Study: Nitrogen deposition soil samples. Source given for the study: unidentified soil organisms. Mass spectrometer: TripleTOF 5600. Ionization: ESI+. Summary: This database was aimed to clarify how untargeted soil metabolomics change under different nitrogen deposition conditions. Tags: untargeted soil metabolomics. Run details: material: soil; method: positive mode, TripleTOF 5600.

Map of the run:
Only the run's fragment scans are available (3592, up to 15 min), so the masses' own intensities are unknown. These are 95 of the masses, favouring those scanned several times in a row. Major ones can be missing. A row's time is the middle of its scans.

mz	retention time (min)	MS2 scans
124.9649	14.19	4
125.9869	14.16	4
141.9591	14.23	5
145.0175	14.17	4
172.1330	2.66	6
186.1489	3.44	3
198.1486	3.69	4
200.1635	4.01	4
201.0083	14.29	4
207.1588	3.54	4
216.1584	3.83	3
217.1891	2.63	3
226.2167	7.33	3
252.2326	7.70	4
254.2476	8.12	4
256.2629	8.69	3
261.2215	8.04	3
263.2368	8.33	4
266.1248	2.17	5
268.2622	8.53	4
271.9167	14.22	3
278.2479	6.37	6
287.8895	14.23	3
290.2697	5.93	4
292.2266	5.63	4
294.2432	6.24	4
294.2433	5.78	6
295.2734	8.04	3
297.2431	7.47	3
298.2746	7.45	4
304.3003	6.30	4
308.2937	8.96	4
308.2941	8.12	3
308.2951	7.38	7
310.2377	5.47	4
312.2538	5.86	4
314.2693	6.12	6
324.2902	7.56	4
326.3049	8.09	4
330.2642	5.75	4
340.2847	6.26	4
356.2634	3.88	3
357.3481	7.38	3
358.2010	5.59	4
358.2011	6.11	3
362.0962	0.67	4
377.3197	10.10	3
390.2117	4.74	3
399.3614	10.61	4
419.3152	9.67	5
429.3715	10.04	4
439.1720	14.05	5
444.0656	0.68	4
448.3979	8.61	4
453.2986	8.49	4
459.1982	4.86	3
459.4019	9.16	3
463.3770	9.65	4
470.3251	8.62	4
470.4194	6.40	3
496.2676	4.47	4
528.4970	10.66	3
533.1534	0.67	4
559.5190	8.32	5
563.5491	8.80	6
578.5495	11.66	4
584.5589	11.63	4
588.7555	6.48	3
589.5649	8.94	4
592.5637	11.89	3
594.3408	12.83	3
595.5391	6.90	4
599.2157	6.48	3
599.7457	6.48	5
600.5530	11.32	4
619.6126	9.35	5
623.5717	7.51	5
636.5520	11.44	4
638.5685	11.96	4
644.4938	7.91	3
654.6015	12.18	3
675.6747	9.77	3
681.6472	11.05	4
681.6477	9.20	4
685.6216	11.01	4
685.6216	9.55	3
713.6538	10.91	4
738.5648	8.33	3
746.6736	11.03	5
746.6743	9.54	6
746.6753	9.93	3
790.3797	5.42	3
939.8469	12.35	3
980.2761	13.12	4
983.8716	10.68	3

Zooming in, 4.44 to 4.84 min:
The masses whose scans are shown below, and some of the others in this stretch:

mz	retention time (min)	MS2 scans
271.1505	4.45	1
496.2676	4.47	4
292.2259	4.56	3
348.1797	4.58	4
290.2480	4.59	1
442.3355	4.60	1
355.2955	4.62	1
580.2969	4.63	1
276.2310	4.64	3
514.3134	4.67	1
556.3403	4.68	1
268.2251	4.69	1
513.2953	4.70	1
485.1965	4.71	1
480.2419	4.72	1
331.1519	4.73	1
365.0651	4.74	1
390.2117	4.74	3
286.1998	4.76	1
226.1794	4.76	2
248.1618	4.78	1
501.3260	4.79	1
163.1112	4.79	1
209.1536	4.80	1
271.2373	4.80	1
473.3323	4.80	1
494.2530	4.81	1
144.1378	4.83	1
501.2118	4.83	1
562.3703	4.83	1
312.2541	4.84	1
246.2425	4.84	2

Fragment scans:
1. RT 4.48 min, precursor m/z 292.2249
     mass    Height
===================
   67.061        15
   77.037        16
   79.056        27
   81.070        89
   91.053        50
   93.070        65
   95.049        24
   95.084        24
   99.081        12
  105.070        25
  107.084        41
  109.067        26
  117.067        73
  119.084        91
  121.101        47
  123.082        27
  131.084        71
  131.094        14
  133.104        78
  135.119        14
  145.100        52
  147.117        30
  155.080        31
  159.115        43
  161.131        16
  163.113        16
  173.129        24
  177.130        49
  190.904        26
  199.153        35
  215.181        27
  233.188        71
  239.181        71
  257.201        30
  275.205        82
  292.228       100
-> Best ion formula, uncertain: C18H30NO2+.

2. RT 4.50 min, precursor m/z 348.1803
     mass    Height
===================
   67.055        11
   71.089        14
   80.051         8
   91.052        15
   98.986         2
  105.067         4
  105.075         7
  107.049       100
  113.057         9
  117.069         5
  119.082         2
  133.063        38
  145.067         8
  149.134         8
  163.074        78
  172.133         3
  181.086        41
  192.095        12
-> Tentatively OCC(O)COc1ccc(Cc2ccc(OCC3CO3)cc2)cc1 (C19H22O5, [M+NH4]+).
Peaks:
  67.055: C5H7+
  107.049: C7H7O+
  117.069: C9H9+
  149.134: C11H17+
  163.074: C10H11O2+
  181.086: C10H13O3+
Possible structures for C19H22O5 [M+NH4]+ (probability):
  OCC(O)COc1ccc(Cc2ccc(OCC3CO3)cc2)cc1 (59%)
  none of these (41%)

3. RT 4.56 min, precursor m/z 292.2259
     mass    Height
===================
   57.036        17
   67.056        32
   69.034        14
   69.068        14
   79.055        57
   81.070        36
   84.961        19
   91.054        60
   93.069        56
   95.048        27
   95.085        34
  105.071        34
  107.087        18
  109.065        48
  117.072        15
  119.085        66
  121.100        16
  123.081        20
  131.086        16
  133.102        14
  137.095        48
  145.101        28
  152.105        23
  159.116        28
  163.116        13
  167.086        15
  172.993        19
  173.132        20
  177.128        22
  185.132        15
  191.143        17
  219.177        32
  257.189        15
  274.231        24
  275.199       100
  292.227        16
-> Composition C18H30NO2+; not identified further.
Peaks:
  69.034: C4H5O+
  79.055: C6H7+
  81.070: C6H9+
  91.054: C7H7+
  93.069: C7H9+
  95.085: C7H11+
  105.071: C8H9+
  107.087: C8H11+
  109.065: C7H9O+
  119.085: C9H11+
  121.100: C9H13+
  123.081: C8H11O+
  131.086: C10H11+
  133.102: C10H13+
  137.095: C9H13O+
  145.101: C11H13+
  159.116: C12H15+
  173.132: C13H17+
  177.128: C12H17O+
  191.143: C13H19O+
  257.189: C18H25O+ (loss of H2O + NH3)
  275.199: C18H27O2+ (loss of NH3)
  292.227: C18H30NO2+ precursor
Possible structures for C18H26O2 [M+NH4]+ (probability):
  Nandrolone, CC12CCC3C4CCC(=O)C=C4CCC3C1CCC2O (12%)
  none of these (88%)

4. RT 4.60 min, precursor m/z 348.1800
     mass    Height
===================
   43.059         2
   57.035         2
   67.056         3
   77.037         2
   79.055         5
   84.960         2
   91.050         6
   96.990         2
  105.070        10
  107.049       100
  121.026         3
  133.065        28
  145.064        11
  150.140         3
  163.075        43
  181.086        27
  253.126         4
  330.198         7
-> Tentatively OCC(O)COc1ccc(Cc2ccc(OCC3CO3)cc2)cc1 (C19H22O5, [M+NH4]+). Likely class: Benzene and substituted derivatives.
Peaks:
  79.055: C6H7+
  105.070: C8H9+
  107.049: C7H7O+
  133.065: C9H9O+
  145.064: C10H9O+
  163.075: C10H11O2+
  181.086: C10H13O3+
Possible structures for C19H22O5 [M+NH4]+ (probability):
  OCC(O)COc1ccc(Cc2ccc(OCC3CO3)cc2)cc1 (60%)
  none of these (40%)

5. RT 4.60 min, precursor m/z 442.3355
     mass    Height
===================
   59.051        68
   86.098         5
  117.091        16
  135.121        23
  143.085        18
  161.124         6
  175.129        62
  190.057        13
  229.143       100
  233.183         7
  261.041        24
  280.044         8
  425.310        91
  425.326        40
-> Tentatively PPG (7), CC(O)COC(C)COC(C)COC(C)COC(C)COC(C)COC(C)CO (C21H44O8, [M+NH4]+).
Peaks:
  59.051: C3H7O+
  117.091: C6H13O2+
  143.085: C11H11+
  229.143: C12H21O4+
  425.310: C21H45O8+ (loss of NH3)

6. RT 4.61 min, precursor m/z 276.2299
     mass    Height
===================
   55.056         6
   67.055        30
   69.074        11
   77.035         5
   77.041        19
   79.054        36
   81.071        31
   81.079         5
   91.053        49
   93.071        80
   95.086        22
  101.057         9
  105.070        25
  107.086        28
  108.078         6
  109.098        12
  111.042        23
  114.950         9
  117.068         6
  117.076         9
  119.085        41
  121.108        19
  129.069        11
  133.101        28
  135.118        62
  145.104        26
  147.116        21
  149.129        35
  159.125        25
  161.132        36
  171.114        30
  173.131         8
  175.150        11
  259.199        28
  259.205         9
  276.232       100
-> Composition C18H30NO+; not identified further.
Peaks:
  55.056: C4H7+
  67.055: C5H7+
  79.054: C6H7+
  81.071: C6H9+
  91.053: C7H7+
  93.071: C7H9+
  95.086: C7H11+
  105.070: C8H9+
  107.086: C8H11+
  119.085: C9H11+
  129.069: C10H9+
  133.101: C10H13+
  135.118: C10H15+
  147.116: C11H15+
  161.132: C12H17+
  259.205: C18H27O+ (loss of NH3)
  276.232: C18H30NO+ precursor

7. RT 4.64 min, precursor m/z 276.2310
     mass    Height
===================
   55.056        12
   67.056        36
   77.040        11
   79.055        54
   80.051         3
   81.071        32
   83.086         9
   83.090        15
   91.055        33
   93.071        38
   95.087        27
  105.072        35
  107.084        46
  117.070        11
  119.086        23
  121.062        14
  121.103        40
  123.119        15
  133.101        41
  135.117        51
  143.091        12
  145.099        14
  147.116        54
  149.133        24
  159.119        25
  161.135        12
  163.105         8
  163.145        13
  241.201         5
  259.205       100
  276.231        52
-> Best ion formula, uncertain: C18H30NO+.
Peaks:
  67.056: C5H7+
  77.040: C6H5+
  79.055: C6H7+
  81.071: C6H9+
  83.086: C6H11+
  91.055: C7H7+
  93.071: C7H9+
  95.087: C7H11+
  117.070: C9H9+
  119.086: C9H11+
  133.101: C10H13+
  135.117: C10H15+
  147.116: C11H15+
  149.133: C11H17+
  259.205: C18H27O+ (loss of NH3)
  276.231: C18H30NO+ precursor

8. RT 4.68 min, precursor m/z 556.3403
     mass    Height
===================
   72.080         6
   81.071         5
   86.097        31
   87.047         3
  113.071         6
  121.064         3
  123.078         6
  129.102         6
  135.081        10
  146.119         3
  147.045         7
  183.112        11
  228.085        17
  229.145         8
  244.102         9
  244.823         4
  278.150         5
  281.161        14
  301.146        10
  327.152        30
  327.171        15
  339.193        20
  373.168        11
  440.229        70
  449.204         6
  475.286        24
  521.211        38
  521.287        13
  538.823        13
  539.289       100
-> By mass alone: 86.097 C5H12N+, 81.071 C6H9+, 72.080 C4H10N+. Possible markers: 86.097 (leucine or isoleucine immonium). No formula scored well. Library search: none.

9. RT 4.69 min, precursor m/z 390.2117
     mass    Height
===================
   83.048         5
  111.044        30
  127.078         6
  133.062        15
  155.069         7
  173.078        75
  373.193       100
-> Best ion formula, uncertain: C18H32NO8+. Another ion of the same compound would help confirm this. Some main peaks are unassigned, so the spectrum may be mixed.

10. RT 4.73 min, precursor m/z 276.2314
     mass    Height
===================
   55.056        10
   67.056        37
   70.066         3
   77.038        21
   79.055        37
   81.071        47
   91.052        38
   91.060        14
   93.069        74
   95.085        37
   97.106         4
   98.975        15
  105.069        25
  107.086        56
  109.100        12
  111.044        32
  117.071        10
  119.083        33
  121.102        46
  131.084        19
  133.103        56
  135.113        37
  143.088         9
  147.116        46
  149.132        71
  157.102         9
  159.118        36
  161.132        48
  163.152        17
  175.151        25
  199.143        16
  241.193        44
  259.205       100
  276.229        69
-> Precursor loses NH3 to 259.205, H2O + NH3 to 241.193. Formula candidates: C18H30NO+, score 0.90. If right, neutral C18H29NO, [M+H]+. Assuming C18H30NO+: fragment formulas: 259.205 C18H27O+, 241.193 C18H25+, 161.132 C12H17+, 159.118 C12H15+, 149.132 C11H17+, 147.116 C11H15+, 121.102 C9H13+, 117.071 C9H9+, 109.100 C8H13+, 107.086 C8H11+, 105.069 C8H9+, 95.085 C7H11+, 93.069 C7H9+, 81.071 C6H9+, 79.055 C6H7+, 77.038 C6H5+, 55.056 C4H7+. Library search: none.

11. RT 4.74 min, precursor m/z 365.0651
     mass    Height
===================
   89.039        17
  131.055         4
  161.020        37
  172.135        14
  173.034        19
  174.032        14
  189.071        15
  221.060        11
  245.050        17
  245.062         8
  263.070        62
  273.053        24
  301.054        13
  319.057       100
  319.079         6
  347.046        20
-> Composition C20H13O7+; not identified further.

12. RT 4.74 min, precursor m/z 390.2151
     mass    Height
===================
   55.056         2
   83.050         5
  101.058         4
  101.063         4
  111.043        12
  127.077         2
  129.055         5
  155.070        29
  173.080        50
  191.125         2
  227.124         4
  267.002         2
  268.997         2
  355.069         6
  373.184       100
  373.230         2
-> C18H32NO8+; most likely C18H28O8 as [M+NH4]+. No structure assigned.
Peaks:
  83.050: C5H7O+
  111.043: C6H7O2+
  129.055: C6H9O3+
  155.070: C8H11O3+
  173.080: C8H13O4+
  373.184: C18H29O8+ (loss of NH3)
Possible structures for C18H28O8 [M+NH4]+ (probability):
  O=C1CCCCC(=O)OCCOC(=O)CCCCC(=O)OCCCCO1 (in silico) (11%)
  none of these (89%)

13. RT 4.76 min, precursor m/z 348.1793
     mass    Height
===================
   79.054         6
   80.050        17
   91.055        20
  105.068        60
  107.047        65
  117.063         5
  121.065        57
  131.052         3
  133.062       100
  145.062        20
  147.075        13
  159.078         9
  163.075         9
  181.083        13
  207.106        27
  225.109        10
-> Composition C19H26NO5+; not identified further. A better scan would help confirm this. Some main peaks are unassigned, so the spectrum may be mixed.

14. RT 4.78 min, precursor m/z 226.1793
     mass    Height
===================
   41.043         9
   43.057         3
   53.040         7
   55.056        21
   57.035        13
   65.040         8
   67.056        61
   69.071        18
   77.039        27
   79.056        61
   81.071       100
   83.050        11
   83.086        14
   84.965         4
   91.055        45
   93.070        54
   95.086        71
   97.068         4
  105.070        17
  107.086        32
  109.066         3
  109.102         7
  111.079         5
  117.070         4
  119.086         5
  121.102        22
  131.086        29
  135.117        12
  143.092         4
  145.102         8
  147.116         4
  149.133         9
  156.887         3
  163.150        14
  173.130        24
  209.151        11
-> Composition C13H24NO2+; not identified further.
Peaks:
  65.040: C5H5+
  69.071: C5H9+
  77.039: C6H5+
  79.056: C6H7+
  81.071: C6H9+
  83.050: C5H7O+
  83.086: C6H11+
  91.055: C7H7+
  93.070: C7H9+
  95.086: C7H11+
  105.070: C8H9+
  107.086: C8H11+
  109.102: C8H13+
  111.079: C7H11O+
  117.070: C9H9+
  119.086: C9H11+
  121.102: C9H13+
  131.086: C10H11+
  135.117: C10H15+ (loss of C3H9NO2)
  145.102: C11H13+
  147.116: C11H15+
  149.133: C11H17+ (loss of C2H7NO2)

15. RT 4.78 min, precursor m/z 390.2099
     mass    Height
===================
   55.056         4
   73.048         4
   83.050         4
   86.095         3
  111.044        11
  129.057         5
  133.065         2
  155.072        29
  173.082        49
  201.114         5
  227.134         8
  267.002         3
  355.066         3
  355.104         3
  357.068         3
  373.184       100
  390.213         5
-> Composition C18H32NO8+; not identified further.
Peaks:
  83.050: C5H7O+
  111.044: C6H7O2+
  173.082: C8H13O4+
  201.114: C10H17O4+
  373.184: C18H29O8+ (loss of NH3)
  390.213: C18H32NO8+ precursor

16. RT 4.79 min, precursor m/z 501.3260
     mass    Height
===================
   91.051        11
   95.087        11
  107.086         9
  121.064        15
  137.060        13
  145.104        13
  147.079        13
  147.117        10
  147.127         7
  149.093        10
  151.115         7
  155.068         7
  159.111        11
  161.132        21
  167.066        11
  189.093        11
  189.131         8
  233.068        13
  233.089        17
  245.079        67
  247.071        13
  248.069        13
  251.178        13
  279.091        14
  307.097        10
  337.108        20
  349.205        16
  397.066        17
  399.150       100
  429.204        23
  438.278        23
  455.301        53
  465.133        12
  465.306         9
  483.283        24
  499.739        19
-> By mass alone: 147.117 C11H15+, 107.086 C8H11+, 95.087 C7H11+. No formula scored well. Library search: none.

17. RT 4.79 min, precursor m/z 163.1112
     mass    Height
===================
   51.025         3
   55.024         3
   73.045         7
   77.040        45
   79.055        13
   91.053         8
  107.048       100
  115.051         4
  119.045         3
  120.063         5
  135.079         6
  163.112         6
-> Composition C11H15O+; not identified further.
Peaks:
  77.040: C6H5+ (loss of C5H10O)
  79.055: C6H7+ (loss of C5H8O)
  91.053: C7H7+ (loss of C4H8O)
  107.048: C7H7O+ (loss of C4H8)
  163.112: C11H15O+ precursor

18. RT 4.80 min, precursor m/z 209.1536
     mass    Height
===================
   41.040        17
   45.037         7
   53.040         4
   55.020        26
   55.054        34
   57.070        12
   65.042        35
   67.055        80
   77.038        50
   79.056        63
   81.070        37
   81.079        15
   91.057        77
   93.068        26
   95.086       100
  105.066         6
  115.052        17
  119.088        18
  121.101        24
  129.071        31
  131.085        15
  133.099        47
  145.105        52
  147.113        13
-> Composition C13H21O2+; not identified further. Another ion of the same compound would help confirm this.
Peaks:
  41.040: C3H5+
  55.054: C4H7+
  57.070: C4H9+
  67.055: C5H7+
  77.038: C6H5+
  81.070: C6H9+
  95.086: C7H11+
  121.101: C9H13+ (loss of C4H8O2)
  129.071: C10H9+
  131.085: C10H11+

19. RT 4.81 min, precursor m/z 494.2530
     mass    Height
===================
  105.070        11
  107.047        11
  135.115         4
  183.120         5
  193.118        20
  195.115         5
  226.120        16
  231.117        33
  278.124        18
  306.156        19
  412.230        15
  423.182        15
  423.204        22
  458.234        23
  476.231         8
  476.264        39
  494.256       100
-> Precursor loses 2 H2O to 458.234. By mass alone: 105.070 C8H9+. No formula scored well. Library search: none.

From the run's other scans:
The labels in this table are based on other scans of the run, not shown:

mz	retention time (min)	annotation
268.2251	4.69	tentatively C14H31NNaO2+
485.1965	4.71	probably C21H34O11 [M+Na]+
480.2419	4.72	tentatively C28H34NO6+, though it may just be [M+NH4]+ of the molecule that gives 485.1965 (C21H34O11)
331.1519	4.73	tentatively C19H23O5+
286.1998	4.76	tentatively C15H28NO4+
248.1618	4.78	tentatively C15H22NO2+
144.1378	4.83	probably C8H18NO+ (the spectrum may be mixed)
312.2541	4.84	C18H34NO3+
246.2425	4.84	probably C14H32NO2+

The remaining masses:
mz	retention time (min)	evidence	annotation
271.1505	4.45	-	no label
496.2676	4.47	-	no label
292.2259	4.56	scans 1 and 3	tentatively C18H30NO2+
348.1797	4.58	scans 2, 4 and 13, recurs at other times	tentatively OCC(O)COc1ccc(Cc2ccc(OCC3CO3)cc2)cc1, C19H22O5 [M+NH4]+ (perhaps background, or a peak's tail)
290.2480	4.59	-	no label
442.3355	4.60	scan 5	tentatively PPG (7), C21H44O8 [M+NH4]+, usually a lab contaminant
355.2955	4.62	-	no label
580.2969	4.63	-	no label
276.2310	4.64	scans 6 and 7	C18H30NO+
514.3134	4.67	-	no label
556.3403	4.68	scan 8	no label
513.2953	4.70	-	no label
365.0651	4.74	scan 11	probably C20H13O7+
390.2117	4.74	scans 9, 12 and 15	probably C18H28O8 [M+NH4]+
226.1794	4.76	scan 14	C13H24NO2+
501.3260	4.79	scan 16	no label
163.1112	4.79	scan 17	C11H15O+
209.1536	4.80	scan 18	probably C13H21O2+
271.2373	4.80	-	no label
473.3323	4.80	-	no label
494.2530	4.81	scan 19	no label
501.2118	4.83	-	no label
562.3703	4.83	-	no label